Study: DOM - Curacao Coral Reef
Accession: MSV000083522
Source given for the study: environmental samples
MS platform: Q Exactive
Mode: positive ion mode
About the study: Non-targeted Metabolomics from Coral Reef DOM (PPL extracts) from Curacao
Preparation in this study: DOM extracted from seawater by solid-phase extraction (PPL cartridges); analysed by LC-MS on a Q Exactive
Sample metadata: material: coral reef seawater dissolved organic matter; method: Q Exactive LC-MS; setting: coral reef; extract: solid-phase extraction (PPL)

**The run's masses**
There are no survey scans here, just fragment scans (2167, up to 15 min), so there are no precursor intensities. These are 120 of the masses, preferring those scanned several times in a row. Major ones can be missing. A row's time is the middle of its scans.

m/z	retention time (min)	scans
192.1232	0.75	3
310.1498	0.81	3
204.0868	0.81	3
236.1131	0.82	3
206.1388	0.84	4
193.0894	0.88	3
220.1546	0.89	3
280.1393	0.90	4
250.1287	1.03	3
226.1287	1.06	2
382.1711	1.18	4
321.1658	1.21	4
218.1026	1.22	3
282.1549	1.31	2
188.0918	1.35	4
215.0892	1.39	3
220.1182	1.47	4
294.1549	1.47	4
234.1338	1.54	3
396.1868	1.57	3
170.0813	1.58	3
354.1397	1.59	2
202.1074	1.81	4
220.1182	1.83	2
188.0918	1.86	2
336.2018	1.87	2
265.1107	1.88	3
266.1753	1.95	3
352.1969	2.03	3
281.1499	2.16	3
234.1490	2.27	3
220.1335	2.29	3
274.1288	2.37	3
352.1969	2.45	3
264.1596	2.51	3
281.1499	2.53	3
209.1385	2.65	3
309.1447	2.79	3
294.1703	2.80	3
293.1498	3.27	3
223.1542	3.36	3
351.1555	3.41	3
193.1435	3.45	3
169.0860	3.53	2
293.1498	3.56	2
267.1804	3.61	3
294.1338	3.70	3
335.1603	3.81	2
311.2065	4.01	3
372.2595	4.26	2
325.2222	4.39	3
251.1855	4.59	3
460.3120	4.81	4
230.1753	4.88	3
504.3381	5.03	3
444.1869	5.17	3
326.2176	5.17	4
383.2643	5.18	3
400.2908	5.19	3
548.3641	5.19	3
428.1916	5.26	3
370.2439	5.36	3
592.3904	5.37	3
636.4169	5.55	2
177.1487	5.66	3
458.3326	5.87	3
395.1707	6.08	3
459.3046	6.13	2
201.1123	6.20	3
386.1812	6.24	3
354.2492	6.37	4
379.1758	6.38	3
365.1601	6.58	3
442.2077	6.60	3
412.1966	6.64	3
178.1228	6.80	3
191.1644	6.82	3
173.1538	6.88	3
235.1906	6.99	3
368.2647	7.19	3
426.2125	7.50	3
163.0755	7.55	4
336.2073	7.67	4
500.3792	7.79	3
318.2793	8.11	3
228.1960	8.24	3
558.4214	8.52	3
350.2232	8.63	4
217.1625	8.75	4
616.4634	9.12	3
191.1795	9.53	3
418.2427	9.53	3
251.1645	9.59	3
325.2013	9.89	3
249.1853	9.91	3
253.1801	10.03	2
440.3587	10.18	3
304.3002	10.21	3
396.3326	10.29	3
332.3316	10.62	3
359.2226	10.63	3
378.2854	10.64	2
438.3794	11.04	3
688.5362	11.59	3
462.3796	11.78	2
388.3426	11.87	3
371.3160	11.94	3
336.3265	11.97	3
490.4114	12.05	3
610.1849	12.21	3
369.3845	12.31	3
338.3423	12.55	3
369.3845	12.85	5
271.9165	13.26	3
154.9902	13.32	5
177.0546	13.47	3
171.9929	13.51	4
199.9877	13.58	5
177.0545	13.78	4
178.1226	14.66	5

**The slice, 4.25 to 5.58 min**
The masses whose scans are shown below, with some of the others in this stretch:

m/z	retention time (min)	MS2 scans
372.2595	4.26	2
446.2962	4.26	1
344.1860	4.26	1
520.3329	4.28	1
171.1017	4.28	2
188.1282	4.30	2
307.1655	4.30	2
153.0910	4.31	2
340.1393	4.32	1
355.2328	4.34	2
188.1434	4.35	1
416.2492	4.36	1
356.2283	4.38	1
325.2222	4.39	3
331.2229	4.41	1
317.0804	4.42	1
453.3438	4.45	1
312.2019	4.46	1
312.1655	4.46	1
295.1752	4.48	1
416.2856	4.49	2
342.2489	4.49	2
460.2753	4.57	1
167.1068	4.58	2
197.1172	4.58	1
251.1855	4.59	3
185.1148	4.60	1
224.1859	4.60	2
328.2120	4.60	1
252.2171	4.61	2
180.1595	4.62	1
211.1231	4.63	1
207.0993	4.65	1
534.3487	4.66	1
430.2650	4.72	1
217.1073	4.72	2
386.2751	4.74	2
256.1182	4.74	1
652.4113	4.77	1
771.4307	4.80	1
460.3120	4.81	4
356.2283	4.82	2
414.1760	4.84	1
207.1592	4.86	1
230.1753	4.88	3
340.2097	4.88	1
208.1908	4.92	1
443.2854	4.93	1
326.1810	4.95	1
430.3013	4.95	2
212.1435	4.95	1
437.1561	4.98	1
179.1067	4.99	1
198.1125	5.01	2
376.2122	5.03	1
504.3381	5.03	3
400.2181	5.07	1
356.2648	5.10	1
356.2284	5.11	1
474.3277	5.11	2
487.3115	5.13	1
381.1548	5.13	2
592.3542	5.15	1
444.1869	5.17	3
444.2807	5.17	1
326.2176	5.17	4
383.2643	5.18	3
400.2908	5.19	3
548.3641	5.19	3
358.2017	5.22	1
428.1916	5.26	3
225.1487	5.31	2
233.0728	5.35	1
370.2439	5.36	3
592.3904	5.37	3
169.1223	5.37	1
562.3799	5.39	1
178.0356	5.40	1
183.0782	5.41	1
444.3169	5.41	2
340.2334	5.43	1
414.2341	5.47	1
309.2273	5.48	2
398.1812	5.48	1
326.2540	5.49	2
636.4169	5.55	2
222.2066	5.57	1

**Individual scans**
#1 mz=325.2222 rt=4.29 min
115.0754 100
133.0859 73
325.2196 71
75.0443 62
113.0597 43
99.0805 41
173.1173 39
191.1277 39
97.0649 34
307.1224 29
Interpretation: Fragments with one fitting formula: 133.0859 C6H13O3+, 115.0754 C6H11O2+, 113.0597 C6H9O2+, 99.0805 C6H11O+, 97.0649 C6H9O+, 75.0443 C3H7O2+. No confident formula. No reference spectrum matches.

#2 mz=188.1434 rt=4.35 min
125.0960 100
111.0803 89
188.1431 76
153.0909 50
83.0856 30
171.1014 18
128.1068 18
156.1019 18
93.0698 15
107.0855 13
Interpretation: Fragments with one fitting formula: 107.0855 C8H11+, 93.0698 C7H9+, 83.0856 C6H11+. No confident formula. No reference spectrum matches.

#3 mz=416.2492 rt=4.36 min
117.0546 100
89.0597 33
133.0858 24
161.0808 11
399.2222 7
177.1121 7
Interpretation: [M+NH4]+ of C17H34O10; a weak lead is COC(=O)COCCOCCOCCOCCOCCOCCOCCO or something close to it. Estimated probability 0.52. Class: Carboxylic acids and derivatives.
Candidates for C17H34O10 [M+NH4]+, with the chance of each: 0.38 COC(=O)COCCOCCOCCOCCOCCOCCOCCO; 0.62 something else
Peak assignments: 89.0597 C4H9O2+; 117.0546 C5H9O3+; 133.0858 C6H13O3+; 161.0808 C7H13O4+; 177.1121 C8H17O4+; 399.2222 C17H35O10+ (loss of NH3)

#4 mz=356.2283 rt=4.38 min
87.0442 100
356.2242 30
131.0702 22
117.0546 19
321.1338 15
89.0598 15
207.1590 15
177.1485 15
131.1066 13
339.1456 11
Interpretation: Likely formula C15H30O8 ([M+NH4]+, ion C15H34NO8+). Estimated probability 0.88.
Peak assignments: 87.0442 C4H7O2+; 89.0598 C4H9O2+; 117.0546 C5H9O3+; 131.0702 C6H11O3+; 131.1066 C7H15O2+; 177.1485 C9H21O3+; 207.1590 C10H23O4+; 356.2242 C15H34NO8+ (precursor)

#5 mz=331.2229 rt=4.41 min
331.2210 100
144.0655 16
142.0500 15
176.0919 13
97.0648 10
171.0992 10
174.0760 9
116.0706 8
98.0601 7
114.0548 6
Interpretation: Best ion formula, uncertain: C16H31N2O5+. Another ion of the same compound would help confirm this. Estimated probability 0.54.
Peak assignments: 97.0648 C6H9O+; 98.0601 C5H8NO+; 114.0548 C5H8NO2+; 116.0706 C5H10NO2+; 142.0500 C6H8NO3+; 144.0655 C6H10NO3+; 174.0760 C7H12NO4+; 176.0919 C7H14NO4+; 331.2210 C16H31N2O5+ (precursor)

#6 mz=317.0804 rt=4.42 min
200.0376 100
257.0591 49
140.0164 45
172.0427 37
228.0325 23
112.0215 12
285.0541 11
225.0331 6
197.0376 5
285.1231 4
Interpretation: Likely formula C12H16N2O6S ([M+H]+, ion C12H17N2O6S+). Estimated probability 0.98. Class: Carboxylic acids and derivatives.
Candidates for C12H16N2O6S [M+H]+, with the chance of each: 0.11 COC(=O)CNC(=O)C1CSC2(C(=O)OC)CCC(=O)N12 (in silico); 0.89 something else
Peak assignments: 112.0215 C5H6NS+; 140.0164 C6H6NOS+; 172.0427 C7H10NO2S+; 197.0376 C8H9N2O2S+; 200.0376 C8H10NO3S+; 225.0331 C9H9N2O3S+ (loss of C3H8O3); 228.0325 C9H10NO4S+ (loss of C3H7NO2); 257.0591 C10H13N2O4S+ (loss of C2H4O2); 285.0541 C11H13N2O5S+ (loss of CH4O)

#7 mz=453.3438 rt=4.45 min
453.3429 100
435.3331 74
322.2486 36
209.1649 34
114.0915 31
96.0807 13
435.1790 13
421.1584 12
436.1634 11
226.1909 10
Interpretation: Best ion formula, uncertain: C24H45N4O4+. Estimated probability 0.57.
Peak assignments: 96.0807 C6H10N+; 114.0915 C6H12NO+; 209.1649 C12H21N2O+; 226.1909 C12H24N3O+; 322.2486 C18H32N3O2+; 435.3331 C24H43N4O3+ (loss of H2O); 453.3429 C24H45N4O4+ (precursor)

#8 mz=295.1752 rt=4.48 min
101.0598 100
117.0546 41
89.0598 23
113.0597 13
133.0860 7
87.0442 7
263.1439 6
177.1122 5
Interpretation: Likely formula C13H26O7 ([M+H]+, ion C13H27O7+). Estimated probability 0.90.
Peak assignments: 87.0442 C4H7O2+; 89.0598 C4H9O2+; 101.0598 C5H9O2+; 113.0597 C6H9O2+; 117.0546 C5H9O3+; 133.0860 C6H13O3+; 177.1122 C8H17O4+

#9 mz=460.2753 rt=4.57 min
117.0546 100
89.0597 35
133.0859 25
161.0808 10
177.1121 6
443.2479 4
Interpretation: [M+NH4]+ of C19H38O11, probably COC(=O)COCCOCCOCCOCCOCCOCCOCCOCCO. Estimated probability 0.74. Class: Carboxylic acids and derivatives.
Candidates for C19H38O11 [M+NH4]+, with the chance of each: 0.74 COC(=O)COCCOCCOCCOCCOCCOCCOCCOCCO; 0.05 O=C(O)CCOCCOCCOCCOCCOCCOCCOCCOCCO; 0.21 something else
Peak assignments: 89.0597 C4H9O2+ from *CCOCCO; 117.0546 C5H9O3+; 133.0859 C6H13O3+ from *CCOCCOCCO; 161.0808 C7H13O4+; 177.1121 C8H17O4+ from *CCOCCOCCOCCO; 443.2479 C19H39O11+ (loss of NH3)

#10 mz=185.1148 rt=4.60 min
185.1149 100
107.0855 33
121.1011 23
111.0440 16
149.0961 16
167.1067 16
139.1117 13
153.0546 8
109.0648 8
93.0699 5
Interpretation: Ion formula C8H18NaO3+; adduct and structure open. Another ion of the same compound would help confirm this.

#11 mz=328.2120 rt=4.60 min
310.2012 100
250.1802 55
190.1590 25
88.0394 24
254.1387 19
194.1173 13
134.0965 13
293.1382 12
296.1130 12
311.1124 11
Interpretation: Ion formula C17H30NO5+; adduct and structure open. Estimated probability 1.00.
Peak assignments: 88.0394 C3H6NO2+; 134.0965 C9H12N+; 190.1590 C13H20N+; 194.1173 C11H16NO2+; 250.1802 C15H24NO2+ (loss of C2H6O3); 254.1387 C13H20NO4+ (loss of C4H10O); 310.2012 C17H28NO4+ (loss of H2O)

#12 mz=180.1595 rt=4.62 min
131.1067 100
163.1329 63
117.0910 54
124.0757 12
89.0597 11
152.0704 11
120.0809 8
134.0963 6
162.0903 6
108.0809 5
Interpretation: Likely formula C8H18O3 ([M+NH4]+, ion C8H22NO3+). Estimated probability 0.90.
Peak assignments: 89.0597 C4H9O2+; 117.0910 C6H13O2+; 131.1067 C7H15O2+; 163.1329 C8H19O3+ (loss of NH3)

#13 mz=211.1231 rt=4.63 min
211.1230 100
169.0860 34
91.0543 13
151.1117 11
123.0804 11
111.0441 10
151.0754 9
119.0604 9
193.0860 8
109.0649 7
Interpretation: Fragments with one fitting formula: 119.0604 C7H7N2+, 91.0543 C7H7+. No confident formula. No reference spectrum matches.

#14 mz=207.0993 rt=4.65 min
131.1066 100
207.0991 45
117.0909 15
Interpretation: Likely formula C10H16O3 ([M+Na]+, ion C10H16NaO3+). Another ion of the same compound would help confirm this. Estimated probability 0.88.
Peak assignments: 117.0909 C6H13O2+ (loss of C4H3NaO); 131.1066 C7H15O2+ (loss of C3HNaO); 207.0991 C10H16NaO3+ (precursor)

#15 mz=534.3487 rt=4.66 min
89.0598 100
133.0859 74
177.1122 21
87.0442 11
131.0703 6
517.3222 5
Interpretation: Likely formula C23H48O12 ([M+NH4]+, ion C23H52NO12+). Estimated probability 0.99. Class: Organooxygen compounds.
Peak assignments: 87.0442 C4H7O2+; 89.0598 C4H9O2+; 131.0703 C6H11O3+; 133.0859 C6H13O3+; 177.1122 C8H17O4+; 517.3222 C23H49O12+ (loss of NH3)

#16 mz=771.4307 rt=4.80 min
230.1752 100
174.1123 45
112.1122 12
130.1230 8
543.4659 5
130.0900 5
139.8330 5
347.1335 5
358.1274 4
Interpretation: Fragments with one fitting formula: 174.1123 C8H16NO3+, 130.1230 C7H16NO+, 112.1122 C7H14N+. No confident formula. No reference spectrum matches.

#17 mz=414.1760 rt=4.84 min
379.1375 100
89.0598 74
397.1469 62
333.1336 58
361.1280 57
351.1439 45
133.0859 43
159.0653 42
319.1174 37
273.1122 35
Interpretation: Likely formula C19H24O9 ([M+NH4]+, ion C19H28NO9+). Estimated probability 0.95.
Peak assignments: 89.0598 C4H9O2+; 133.0859 C6H13O3+; 159.0653 C7H11O4+; 273.1122 C16H17O4+; 319.1174 C17H19O6+; 333.1336 C18H21O6+; 351.1439 C18H23O7+ (loss of CH5NO2); 361.1280 C19H21O7+ (loss of 2 H2O + NH3)

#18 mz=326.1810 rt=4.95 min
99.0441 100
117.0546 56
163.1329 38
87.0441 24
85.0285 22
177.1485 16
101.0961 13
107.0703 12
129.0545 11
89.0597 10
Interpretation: Likely formula C13H24O8 ([M+NH4]+, ion C13H28NO8+). Estimated probability 0.96.
Peak assignments: 85.0285 C4H5O2+; 87.0441 C4H7O2+; 89.0597 C4H9O2+; 99.0441 C5H7O2+; 101.0961 C6H13O+; 107.0703 C4H11O3+; 117.0546 C5H9O3+; 129.0545 C6H9O3+; 163.1329 C8H19O3+; 177.1485 C9H21O3+

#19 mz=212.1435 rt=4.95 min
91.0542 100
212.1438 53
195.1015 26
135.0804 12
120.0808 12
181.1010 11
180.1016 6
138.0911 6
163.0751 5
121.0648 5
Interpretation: [M+H]+ of C15H17N; best candidate, uncertain: dibemethine, CN(Cc1ccccc1)Cc1ccccc1. This spectrum alone may not be enough to confirm it. Estimated probability 0.53.
Candidates for C15H17N [M+H]+, with the chance of each: 0.53 dibemethine, CN(Cc1ccccc1)Cc1ccccc1; 0.47 something else
Peak assignments: 91.0542 C7H7+; 120.0808 C8H10N+ (loss of C7H8); 181.1010 C14H13+ (loss of CH5N); 212.1438 C15H18N+ (precursor)

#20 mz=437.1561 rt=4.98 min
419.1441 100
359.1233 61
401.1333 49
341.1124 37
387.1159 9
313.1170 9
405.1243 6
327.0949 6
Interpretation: Level 4: C20H24N2O9 | [M+H]+.
Peak assignments: 341.1124 C18H17N2O5+; 359.1233 C18H19N2O6+ (loss of C2H6O3); 401.1333 C20H21N2O7+ (loss of 2 H2O); 419.1441 C20H23N2O8+ (loss of H2O)

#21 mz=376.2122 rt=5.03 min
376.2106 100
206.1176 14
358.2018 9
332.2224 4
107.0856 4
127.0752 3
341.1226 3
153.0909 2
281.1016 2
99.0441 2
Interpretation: Likely formula C21H29NO5 ([M+H]+, ion C21H30NO5+). Estimated probability 0.75.
Peak assignments: 99.0441 C5H7O2+; 107.0856 C8H11+; 127.0752 C7H11O2+; 153.0909 C9H13O2+; 206.1176 C12H16NO2+; 332.2224 C20H30NO3+ (loss of CO2); 358.2018 C21H28NO4+ (loss of H2O); 376.2106 C21H30NO5+ (precursor)

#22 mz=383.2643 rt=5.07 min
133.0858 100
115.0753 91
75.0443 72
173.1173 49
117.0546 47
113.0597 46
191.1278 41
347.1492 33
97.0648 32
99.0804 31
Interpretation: Likely formula C18H38O8 ([M+H]+, ion C18H39O8+). Estimated probability 0.73.
Peak assignments: 75.0443 C3H7O2+; 97.0648 C6H9O+; 99.0804 C6H11O+; 113.0597 C6H9O2+; 115.0753 C6H11O2+; 117.0546 C5H9O3+; 133.0858 C6H13O3+; 173.1173 C9H17O3+; 191.1278 C9H19O4+

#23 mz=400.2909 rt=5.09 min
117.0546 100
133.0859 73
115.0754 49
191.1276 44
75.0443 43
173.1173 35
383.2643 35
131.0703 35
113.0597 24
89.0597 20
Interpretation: Appears at about the same time as scan 22, and together they fit one molecule, C18H38O8, as [M+H]+ there and [M+NH4]+ here. [M+NH4]+ of C18H38O8; a weak lead is CC(O)COC(C)COCC(COCC(C)OC(C)CO)OCC(C)O or something close to it. Estimated probability 0.50.
Peak assignments: 75.0443 C3H7O2+; 89.0597 C4H9O2+; 113.0597 C6H9O2+; 115.0754 C6H11O2+; 117.0546 C5H9O3+; 131.0703 C6H11O3+; 133.0859 C6H13O3+; 173.1173 C9H17O3+; 191.1276 C9H19O4+; 383.2643 C18H39O8+ (loss of NH3)

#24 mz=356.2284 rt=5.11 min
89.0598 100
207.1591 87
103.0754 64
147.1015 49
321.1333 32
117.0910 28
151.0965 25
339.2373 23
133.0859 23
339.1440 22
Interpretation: Likely formula C15H30O8 ([M+NH4]+, ion C15H34NO8+). A better scan would help confirm this. Estimated probability 0.90.
Peak assignments: 89.0598 C4H9O2+; 103.0754 C5H11O2+; 117.0910 C6H13O2+; 133.0859 C6H13O3+; 147.1015 C7H15O3+; 151.0965 C6H15O4+; 207.1591 C10H23O4+

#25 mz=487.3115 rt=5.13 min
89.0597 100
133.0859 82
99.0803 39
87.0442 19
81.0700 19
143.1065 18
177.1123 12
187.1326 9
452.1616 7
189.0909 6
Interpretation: Likely formula C22H46O11 ([M+H]+, ion C22H47O11+). Estimated probability 0.93. Class: Organooxygen compounds.
Peak assignments: 81.0700 C6H9+; 87.0442 C4H7O2+; 89.0597 C4H9O2+; 99.0803 C6H11O+; 133.0859 C6H13O3+; 143.1065 C8H15O2+; 177.1123 C8H17O4+; 187.1326 C10H19O3+; 189.0909 C12H13O2+

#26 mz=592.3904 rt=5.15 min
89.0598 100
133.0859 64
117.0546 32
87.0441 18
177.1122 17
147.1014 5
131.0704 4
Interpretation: [M+NH4]+ of C26H54O13; a weak lead is OCCOCCOCCOCCOCCOCCCCOCCOCCOCCOCCOCCOCCO or something close to it. Estimated probability 0.51. Class: Organooxygen compounds.
Peak assignments: 87.0441 C4H7O2+; 89.0598 C4H9O2+; 117.0546 C5H9O3+; 131.0704 C6H11O3+; 133.0859 C6H13O3+; 147.1014 C7H15O3+; 177.1122 C8H17O4+

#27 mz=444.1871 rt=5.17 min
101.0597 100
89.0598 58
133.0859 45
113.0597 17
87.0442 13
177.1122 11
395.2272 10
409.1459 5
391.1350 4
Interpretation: Likely formula C20H26O10 ([M+NH4]+, ion C20H30NO10+). A better scan would help confirm this. Estimated probability 0.93.
Peak assignments: 87.0442 C4H7O2+; 89.0598 C4H9O2+; 101.0597 C5H9O2+; 113.0597 C6H9O2+; 133.0859 C6H13O3+; 177.1122 C8H17O4+

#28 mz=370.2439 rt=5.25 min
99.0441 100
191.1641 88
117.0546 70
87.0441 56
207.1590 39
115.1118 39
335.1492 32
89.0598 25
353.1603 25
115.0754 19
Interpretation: Best ion formula, uncertain: C16H36NO8+. Estimated probability 0.54.
Peak assignments: 87.0441 C4H7O2+; 89.0598 C4H9O2+; 99.0441 C5H7O2+; 115.0754 C6H11O2+; 115.1118 C7H15O+; 117.0546 C5H9O3+; 191.1641 C10H23O3+; 207.1590 C10H23O4+

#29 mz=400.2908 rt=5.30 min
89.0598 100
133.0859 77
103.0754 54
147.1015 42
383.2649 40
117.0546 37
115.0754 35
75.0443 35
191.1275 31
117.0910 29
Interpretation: This mass peaks at the same time as that of scan 22, and together they fit one molecule, C18H38O8, as [M+H]+ there and [M+NH4]+ here. So this ion is probably C18H42NO8+.
Peak assignments: 75.0443 C3H7O2+; 89.0598 C4H9O2+; 103.0754 C5H11O2+; 115.0754 C6H11O2+; 117.0546 C5H9O3+; 117.0910 C6H13O2+; 133.0859 C6H13O3+; 147.1015 C7H15O3+; 191.1275 C9H19O4+; 383.2649 C18H39O8+ (loss of NH3)

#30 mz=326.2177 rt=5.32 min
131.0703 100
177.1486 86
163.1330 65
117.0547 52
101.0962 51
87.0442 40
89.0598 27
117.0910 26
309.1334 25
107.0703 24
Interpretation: Best ion formula, uncertain: C14H32NO7+. Estimated probability 0.78.
Peak assignments: 87.0442 C4H7O2+; 89.0598 C4H9O2+; 101.0962 C6H13O+; 107.0703 C4H11O3+; 117.0547 C5H9O3+; 117.0910 C6H13O2+; 131.0703 C6H11O3+; 163.1330 C8H19O3+; 177.1486 C9H21O3+

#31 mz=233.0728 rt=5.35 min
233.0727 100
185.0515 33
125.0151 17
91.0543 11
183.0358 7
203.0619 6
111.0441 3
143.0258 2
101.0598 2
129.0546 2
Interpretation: Likely formula C13H13O2P ([M+H]+, ion C13H14O2P+). Estimated probability 0.74.
Candidates for C13H13O2P [M+H]+, with the chance of each: 0.46 (Diphenylphosphoryl)methanol, O=P(CO)(c1ccccc1)c1ccccc1; 0.54 something else
Peak assignments: 143.0258 C6H8O2P+ (loss of C7H6); 233.0727 C13H14O2P+ (precursor)

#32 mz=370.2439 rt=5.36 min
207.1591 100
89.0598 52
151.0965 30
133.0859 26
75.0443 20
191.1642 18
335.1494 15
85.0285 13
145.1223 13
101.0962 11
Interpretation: Best ion formula, uncertain: C16H36NO8+. Estimated probability 0.56.
Peak assignments: 75.0443 C3H7O2+; 85.0285 C4H5O2+; 89.0598 C4H9O2+; 101.0962 C6H13O+; 133.0859 C6H13O3+; 145.1223 C8H17O2+; 151.0965 C6H15O4+; 191.1642 C10H23O3+; 207.1591 C10H23O4+

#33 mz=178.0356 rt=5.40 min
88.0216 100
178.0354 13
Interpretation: Likely formula C6H11NOS2 ([M+H]+, ion C6H12NOS2+). Estimated probability 0.90.
Peak assignments: 88.0216 C3H6NS+ (loss of C3H6OS); 178.0354 C6H12NOS2+ (precursor)

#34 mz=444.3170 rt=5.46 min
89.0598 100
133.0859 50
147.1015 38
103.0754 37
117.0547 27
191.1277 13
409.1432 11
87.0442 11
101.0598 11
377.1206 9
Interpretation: Likely formula C20H42O9 ([M+NH4]+, ion C20H46NO9+). Estimated probability 0.87. Class: Organooxygen compounds.
Peak assignments: 87.0442 C4H7O2+; 89.0598 C4H9O2+; 101.0598 C5H9O2+; 103.0754 C5H11O2+; 117.0547 C5H9O3+; 133.0859 C6H13O3+; 147.1015 C7H15O3+; 191.1277 C9H19O4+

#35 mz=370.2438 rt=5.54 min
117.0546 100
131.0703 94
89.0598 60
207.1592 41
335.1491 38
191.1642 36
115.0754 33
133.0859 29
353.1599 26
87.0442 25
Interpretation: Likely formula C16H32O8 ([M+NH4]+, ion C16H36NO8+). Estimated probability 0.90.
Peak assignments: 87.0442 C4H7O2+; 89.0598 C4H9O2+; 115.0754 C6H11O2+; 117.0546 C5H9O3+; 131.0703 C6H11O3+; 133.0859 C6H13O3+; 191.1642 C10H23O3+; 207.1592 C10H23O4+

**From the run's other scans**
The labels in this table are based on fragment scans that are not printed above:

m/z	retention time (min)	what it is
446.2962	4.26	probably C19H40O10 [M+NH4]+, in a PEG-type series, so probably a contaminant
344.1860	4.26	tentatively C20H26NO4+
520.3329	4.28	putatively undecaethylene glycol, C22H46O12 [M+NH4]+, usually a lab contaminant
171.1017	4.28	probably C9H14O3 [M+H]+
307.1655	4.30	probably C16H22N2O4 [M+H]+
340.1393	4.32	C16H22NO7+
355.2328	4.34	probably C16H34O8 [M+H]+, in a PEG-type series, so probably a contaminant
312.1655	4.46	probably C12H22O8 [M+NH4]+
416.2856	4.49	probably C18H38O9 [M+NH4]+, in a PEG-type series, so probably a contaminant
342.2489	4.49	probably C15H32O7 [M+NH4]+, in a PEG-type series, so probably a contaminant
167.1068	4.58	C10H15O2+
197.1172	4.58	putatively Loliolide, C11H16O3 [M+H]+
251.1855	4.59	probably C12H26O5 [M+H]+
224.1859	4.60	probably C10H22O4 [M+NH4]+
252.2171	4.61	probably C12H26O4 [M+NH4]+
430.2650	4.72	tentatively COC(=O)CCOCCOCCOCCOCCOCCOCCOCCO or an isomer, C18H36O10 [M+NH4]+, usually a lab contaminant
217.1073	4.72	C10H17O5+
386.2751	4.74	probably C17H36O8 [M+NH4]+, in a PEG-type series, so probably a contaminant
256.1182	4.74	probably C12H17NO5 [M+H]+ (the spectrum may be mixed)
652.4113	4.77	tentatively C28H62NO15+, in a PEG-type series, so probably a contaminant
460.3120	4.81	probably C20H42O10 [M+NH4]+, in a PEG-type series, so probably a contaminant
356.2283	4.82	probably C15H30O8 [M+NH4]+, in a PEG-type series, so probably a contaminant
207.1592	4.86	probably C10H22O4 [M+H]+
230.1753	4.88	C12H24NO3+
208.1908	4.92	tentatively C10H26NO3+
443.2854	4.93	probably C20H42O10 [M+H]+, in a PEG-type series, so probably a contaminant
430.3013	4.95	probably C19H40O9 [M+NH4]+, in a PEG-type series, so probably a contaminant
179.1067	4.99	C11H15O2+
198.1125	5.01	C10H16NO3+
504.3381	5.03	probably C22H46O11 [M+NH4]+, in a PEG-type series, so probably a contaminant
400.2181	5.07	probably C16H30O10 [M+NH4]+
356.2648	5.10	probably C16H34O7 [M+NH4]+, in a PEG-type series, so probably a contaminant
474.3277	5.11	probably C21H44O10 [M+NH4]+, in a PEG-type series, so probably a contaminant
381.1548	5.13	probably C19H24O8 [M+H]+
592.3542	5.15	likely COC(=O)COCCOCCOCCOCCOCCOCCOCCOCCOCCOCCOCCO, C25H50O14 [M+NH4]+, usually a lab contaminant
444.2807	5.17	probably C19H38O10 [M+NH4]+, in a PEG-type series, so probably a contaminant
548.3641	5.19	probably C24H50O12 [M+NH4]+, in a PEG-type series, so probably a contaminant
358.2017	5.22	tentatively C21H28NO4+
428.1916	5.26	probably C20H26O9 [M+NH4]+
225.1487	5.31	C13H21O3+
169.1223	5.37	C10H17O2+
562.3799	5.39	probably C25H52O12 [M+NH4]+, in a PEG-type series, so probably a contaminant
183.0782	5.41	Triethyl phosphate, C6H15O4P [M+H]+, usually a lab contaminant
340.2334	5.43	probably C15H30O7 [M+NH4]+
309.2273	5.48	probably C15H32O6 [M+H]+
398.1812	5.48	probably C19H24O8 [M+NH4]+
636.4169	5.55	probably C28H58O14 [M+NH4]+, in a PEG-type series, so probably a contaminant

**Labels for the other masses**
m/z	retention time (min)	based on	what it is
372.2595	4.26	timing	probably [M+NH4]+ of the molecule that gives 355.2328 (C16H34O8), in a PEG-type series, so probably a contaminant
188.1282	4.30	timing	probably [M+NH4]+ of the molecule that gives 171.1017 (C9H14O3)
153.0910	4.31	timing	probably [M+H-H2O]+ of the molecule that gives 171.1017 (C9H14O3)
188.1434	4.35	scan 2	not assigned
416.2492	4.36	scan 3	tentatively COC(=O)COCCOCCOCCOCCOCCOCCOCCO or an isomer, C17H34O10 [M+NH4]+, usually a lab contaminant
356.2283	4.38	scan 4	probably C15H30O8 [M+NH4]+, in a PEG-type series, so probably a contaminant
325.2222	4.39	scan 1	not assigned
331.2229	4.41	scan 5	tentatively C16H31N2O5+
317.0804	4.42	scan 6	probably C12H16N2O6S [M+H]+
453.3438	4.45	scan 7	tentatively C24H45N4O4+
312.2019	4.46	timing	probably [M+NH4]+ of the molecule that gives 295.1752 (C13H26O7)
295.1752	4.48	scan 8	probably C13H26O7 [M+H]+
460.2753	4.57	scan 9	likely COC(=O)COCCOCCOCCOCCOCCOCCOCCOCCO, C19H38O11 [M+NH4]+, usually a lab contaminant
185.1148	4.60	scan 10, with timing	probably [M+Na]+ of the molecule that gives 180.1595 (C8H18O3)
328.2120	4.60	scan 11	C17H30NO5+
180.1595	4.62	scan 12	probably C8H18O3 [M+NH4]+
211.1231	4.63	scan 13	not assigned
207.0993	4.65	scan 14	probably C10H16O3 [M+Na]+
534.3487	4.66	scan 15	probably C23H48O12 [M+NH4]+
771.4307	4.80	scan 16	not assigned
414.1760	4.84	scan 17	probably C19H24O9 [M+NH4]+
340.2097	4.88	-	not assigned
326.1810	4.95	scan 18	probably C13H24O8 [M+NH4]+
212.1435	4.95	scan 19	tentatively dibemethine, C15H17N [M+H]+
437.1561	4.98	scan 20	probably C20H24N2O9 [M+H]+
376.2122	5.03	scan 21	probably C21H29NO5 [M+H]+
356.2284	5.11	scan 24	probably C15H30O8 [M+NH4]+, in a PEG-type series, so probably a contaminant
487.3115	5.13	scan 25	probably C22H46O11 [M+H]+, in a PEG-type series, so probably a contaminant
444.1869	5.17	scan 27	probably C20H26O10 [M+NH4]+
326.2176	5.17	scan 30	tentatively C14H32NO7+
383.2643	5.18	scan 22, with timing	probably [M+H]+ of the molecule that gives 400.2908 (tentatively CC(O)COC(C)COCC(COCC(C)OC(C)CO)OCC(C)O or an isomer), usually a lab contaminant
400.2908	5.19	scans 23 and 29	tentatively CC(O)COC(C)COCC(COCC(C)OC(C)CO)OCC(C)O or an isomer, C18H38O8 [M+NH4]+, usually a lab contaminant
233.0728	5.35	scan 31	probably C13H13O2P [M+H]+
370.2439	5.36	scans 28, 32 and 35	probably C16H32O8 [M+NH4]+
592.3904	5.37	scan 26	tentatively OCCOCCOCCOCCOCCOCCCCOCCOCCOCCOCCOCCOCCO or an isomer, C26H54O13 [M+NH4]+, usually a lab contaminant
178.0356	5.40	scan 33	probably C6H11NOS2 [M+H]+
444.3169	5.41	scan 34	probably C20H42O9 [M+NH4]+, in a PEG-type series, so probably a contaminant
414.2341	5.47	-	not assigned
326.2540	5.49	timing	probably [M+NH4]+ of the molecule that gives 309.2273 (C15H32O6)
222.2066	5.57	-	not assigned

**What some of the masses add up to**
- At 4.28 min, 3 masses probably come from one molecule, C9H14O3: 171.1017 [M+H]+, 188.1282 [M+NH4]+ and 153.0910 [M+H-H2O]+.
- At 4.34 min, 2 masses probably come from one molecule, C16H34O8, in a PEG-type series, so probably a contaminant: 355.2328 [M+H]+ and 372.2595 [M+NH4]+.
- At 4.48 min, 2 masses probably come from one molecule, C13H26O7: 295.1752 [M+H]+ and 312.2019 [M+NH4]+.
- At 4.62 min, 2 masses probably come from one molecule, C8H18O3: 180.1595 [M+NH4]+ and 185.1148 [M+Na]+.
- At 5.19 min, 2 masses probably come from one molecule, tentatively CC(O)COC(C)COCC(COCC(C)OC(C)CO)OCC(C)O or an isomer (C18H38O8), usually a lab contaminant: 400.2908 [M+NH4]+ and 383.2643 [M+H]+.
- At 5.48 min, 2 masses probably come from one molecule, C15H32O6: 309.2273 [M+H]+ and 326.2540 [M+NH4]+.